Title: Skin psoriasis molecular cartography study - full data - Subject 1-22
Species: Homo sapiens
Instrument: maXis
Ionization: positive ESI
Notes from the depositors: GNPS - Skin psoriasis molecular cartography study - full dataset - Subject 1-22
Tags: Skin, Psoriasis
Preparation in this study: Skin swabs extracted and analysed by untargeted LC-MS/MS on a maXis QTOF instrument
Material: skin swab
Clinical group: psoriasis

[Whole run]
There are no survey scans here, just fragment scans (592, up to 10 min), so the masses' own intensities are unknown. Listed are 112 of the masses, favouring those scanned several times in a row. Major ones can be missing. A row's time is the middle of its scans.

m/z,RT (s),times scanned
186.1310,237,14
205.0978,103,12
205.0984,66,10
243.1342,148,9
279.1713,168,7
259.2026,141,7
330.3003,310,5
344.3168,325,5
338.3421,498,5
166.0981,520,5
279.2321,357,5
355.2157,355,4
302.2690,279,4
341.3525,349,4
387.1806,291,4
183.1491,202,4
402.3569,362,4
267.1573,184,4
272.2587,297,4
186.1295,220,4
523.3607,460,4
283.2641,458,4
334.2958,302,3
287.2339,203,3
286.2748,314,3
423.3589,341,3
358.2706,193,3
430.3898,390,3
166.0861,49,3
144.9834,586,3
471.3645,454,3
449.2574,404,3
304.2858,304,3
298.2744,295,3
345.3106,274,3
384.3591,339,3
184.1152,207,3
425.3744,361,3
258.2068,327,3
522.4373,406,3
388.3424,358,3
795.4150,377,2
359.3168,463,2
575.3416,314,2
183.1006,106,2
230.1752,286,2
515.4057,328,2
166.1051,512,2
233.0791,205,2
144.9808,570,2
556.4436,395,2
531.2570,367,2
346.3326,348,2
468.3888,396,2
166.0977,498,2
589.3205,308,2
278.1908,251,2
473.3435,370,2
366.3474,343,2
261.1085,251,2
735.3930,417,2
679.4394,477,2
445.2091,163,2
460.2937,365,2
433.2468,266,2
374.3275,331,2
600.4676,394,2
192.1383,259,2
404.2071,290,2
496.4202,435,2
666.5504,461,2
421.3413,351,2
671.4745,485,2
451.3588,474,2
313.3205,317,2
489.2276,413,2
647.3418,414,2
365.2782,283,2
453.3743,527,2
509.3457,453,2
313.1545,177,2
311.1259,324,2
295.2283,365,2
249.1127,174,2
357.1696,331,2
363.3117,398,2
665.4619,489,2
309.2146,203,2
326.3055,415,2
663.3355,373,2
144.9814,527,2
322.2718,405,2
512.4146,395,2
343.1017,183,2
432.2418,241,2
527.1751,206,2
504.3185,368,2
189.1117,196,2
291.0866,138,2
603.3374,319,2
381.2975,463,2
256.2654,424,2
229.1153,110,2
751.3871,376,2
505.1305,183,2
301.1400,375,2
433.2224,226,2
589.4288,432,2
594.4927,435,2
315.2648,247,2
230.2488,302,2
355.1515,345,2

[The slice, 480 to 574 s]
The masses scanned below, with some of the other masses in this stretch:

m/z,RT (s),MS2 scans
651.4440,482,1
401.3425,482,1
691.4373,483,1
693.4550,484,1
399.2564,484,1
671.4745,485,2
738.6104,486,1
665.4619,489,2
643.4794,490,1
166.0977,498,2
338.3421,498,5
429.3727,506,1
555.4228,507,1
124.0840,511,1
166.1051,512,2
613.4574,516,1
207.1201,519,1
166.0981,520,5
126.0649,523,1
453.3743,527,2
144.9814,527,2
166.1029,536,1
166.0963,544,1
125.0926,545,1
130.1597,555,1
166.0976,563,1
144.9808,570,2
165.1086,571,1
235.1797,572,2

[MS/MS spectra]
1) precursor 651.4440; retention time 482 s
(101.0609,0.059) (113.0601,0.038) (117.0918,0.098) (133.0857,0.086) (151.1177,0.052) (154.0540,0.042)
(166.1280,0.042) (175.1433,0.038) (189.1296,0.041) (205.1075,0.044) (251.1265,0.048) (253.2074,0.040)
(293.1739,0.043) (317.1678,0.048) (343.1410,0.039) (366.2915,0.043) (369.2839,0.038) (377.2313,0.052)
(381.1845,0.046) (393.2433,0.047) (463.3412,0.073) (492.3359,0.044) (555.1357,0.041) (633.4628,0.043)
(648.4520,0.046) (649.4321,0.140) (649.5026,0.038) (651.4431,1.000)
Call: Ion formula probably C35H64NaO9+. Another ion of the same compound would help confirm this.

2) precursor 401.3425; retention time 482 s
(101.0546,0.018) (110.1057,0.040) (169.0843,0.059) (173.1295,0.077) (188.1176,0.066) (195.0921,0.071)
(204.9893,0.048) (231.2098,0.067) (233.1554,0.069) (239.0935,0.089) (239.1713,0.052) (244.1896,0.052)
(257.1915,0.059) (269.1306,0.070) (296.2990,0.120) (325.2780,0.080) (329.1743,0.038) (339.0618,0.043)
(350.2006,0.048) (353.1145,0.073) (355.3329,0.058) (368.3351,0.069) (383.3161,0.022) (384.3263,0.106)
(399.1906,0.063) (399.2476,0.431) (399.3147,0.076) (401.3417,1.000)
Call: Ion formula C27H45O2+; adduct and structure open. A better scan would help confirm this.

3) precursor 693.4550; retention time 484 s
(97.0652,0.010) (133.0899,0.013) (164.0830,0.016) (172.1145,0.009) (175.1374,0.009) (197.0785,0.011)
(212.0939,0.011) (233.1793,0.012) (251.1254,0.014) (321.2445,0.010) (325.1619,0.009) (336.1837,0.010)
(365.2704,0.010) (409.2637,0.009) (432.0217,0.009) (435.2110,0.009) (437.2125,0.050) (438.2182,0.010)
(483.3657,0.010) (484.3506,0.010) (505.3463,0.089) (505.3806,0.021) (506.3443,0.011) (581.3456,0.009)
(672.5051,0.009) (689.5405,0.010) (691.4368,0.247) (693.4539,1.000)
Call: Ion formula C37H66NaO10+; adduct and structure open. A better scan would help confirm this.

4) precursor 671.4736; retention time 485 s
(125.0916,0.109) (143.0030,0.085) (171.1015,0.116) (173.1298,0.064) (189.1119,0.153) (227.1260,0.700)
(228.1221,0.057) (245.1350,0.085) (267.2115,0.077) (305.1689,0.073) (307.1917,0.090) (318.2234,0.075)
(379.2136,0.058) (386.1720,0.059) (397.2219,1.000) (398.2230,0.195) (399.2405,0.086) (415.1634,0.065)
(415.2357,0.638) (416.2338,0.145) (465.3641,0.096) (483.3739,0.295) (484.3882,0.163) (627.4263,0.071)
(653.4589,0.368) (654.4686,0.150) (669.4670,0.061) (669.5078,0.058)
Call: Ion formula probably C37H67O10+.
Fragment ions: 171.1015 = C9H15O3+ | 189.1119 = C9H17O4+ | 227.1260 = C12H19O4+ | 267.2115 = C20H27+ | 307.1917 = C18H27O4+ | 397.2219 = C21H33O7+ | 653.4589 = C37H65O9+ | 654.4686 = C37H66O9+•

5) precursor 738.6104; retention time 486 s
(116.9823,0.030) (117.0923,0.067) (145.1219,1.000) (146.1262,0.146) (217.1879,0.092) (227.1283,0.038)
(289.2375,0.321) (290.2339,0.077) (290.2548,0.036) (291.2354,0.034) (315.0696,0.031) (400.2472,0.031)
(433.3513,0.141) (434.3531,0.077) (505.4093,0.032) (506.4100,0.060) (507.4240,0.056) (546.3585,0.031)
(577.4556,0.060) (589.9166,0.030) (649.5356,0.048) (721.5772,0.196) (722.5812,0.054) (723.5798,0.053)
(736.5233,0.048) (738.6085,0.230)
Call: Ion formula probably C40H84NO10+. Estimated probability 0.53.
Fragment ions: 145.1219 = C8H17O2+ | 289.2375 = C16H33O4+ | 290.2339 = C15H32NO4+ | 433.3513 = C24H49O6+ | 507.4240 = C28H59O7+ | 649.5356 = C40H73O6+ | 721.5772 = C40H81O10+ | 738.6085 = precursor
Structure candidates for C40H80O10 [M+NH4]+, most likely first: 1,6,11,16,21,26,31,36,41,46-decaoxacyclopentacontane, C1CCOCCCCOCCCCOCCCCOCCCCOCCCCOCCCCOCCCCOCCCCOCCCCOC1: 48% | other: 52%

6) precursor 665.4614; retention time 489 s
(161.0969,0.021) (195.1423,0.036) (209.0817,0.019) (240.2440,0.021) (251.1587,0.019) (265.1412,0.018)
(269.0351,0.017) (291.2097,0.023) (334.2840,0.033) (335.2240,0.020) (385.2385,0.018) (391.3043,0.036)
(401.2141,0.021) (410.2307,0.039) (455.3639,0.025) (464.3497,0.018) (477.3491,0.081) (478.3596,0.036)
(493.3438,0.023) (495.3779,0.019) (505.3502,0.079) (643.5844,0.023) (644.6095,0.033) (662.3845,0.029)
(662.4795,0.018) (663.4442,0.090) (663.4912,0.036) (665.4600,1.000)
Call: Ion formula C36H66NaO9+; adduct and structure open. Another ion of the same compound would help confirm this.

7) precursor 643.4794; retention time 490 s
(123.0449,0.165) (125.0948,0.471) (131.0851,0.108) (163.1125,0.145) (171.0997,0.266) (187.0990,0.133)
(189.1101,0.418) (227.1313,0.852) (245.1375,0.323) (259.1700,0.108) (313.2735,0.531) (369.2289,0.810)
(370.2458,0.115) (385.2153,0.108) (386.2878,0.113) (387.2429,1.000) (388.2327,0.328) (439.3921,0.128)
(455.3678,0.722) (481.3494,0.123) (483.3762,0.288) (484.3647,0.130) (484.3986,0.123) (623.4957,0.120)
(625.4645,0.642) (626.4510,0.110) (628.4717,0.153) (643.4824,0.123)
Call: Ion formula probably C36H67O9+. A better scan would help confirm this. Much of the strong signal is not assigned to this ion.

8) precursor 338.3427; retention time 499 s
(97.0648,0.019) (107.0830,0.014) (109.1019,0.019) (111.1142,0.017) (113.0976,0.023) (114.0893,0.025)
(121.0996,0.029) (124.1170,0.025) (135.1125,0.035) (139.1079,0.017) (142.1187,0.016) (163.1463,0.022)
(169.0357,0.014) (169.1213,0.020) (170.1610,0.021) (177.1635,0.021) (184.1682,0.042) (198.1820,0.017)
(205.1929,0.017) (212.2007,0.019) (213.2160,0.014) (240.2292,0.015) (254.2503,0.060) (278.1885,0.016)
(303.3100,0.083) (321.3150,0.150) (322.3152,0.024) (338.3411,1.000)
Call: Probably FA 22:1 amide, C22H43NO, as [M+H]+.

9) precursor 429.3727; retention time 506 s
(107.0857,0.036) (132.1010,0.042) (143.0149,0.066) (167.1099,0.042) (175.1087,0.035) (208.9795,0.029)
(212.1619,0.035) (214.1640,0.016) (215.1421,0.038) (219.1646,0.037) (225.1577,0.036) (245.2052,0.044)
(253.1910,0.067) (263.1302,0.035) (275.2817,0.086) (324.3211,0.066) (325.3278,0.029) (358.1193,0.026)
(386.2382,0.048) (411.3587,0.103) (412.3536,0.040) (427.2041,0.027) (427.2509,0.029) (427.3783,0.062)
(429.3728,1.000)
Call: Ion formula probably C29H49O2+.

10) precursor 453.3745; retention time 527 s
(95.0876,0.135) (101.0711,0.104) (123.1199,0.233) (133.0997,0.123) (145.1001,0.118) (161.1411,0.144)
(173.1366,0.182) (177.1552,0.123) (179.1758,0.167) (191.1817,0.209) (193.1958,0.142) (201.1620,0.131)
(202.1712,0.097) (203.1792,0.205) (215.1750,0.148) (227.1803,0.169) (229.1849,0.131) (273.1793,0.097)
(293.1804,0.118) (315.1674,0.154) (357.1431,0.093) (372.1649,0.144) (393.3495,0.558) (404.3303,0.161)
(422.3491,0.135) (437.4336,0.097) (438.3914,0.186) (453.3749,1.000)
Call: Ion formula probably C31H49O2+.

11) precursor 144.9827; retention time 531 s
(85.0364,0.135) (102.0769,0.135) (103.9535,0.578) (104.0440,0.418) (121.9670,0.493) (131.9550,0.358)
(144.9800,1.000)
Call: Likely inorganic or metal-containing ion. Estimated probability 0.80.

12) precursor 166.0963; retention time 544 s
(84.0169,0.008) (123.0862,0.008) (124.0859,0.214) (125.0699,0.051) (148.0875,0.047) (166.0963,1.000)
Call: Ion C8H12N3O+, likely [M+H]+ of C8H11N3O; structure open. Estimated probability 0.86.
Fragment ions: 124.0859 = C6H10N3+ | 125.0699 = C6H9N2O+ | 148.0875 = C8H10N3+ | 166.0963 = precursor
Structure candidates for C8H11N3O [M+H]+, most likely first: N-(2,4-diaminophenyl)acetamide, CC(=O)Nc1ccc(N)cc1N: 6% | CC(=O)Nc1cc(C)cc(N)n1 (in silico): 4% | CC(=O)Nc1ccc(C)c(N)n1 (in silico): 3% | CC(=O)Nc1nc(N)ccc1C (in silico): 3% | other: 84%

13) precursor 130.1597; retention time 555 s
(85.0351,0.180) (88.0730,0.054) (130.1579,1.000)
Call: Ion formula probably C8H20N+. A better scan would help confirm this.

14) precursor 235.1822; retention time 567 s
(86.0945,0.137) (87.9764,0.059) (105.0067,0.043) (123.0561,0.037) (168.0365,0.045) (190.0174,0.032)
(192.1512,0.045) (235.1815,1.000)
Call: Ion formula probably C14H23N2O+. A better scan would help confirm this.

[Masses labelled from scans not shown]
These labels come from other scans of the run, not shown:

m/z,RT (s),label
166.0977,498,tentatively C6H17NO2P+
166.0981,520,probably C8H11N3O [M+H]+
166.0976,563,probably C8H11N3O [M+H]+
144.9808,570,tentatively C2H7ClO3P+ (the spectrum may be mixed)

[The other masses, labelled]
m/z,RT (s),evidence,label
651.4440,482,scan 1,tentatively C35H64NaO9+
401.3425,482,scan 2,probably C27H45O2+
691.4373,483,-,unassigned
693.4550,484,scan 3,probably C37H66NaO10+
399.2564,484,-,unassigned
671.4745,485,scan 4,tentatively C37H67O10+
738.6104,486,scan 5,tentatively C40H84NO10+
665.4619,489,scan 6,probably C36H66NaO9+
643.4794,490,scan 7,tentatively C36H67O9+ (the spectrum may be mixed)
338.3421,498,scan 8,"likely FA 22:1 amide, C22H43NO [M+H]+, usually a lab contaminant"
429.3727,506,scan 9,tentatively C29H49O2+
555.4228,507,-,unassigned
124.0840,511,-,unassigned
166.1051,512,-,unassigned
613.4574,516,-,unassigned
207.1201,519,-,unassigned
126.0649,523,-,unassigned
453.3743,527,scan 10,tentatively C31H49O2+
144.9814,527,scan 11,probably an inorganic or metal-containing ion
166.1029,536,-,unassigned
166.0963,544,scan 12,probably C8H11N3O [M+H]+
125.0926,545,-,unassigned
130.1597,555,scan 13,tentatively C8H20N+
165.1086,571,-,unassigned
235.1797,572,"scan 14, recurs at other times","tentatively C14H23N2O+ (perhaps background, or a peak's tail)"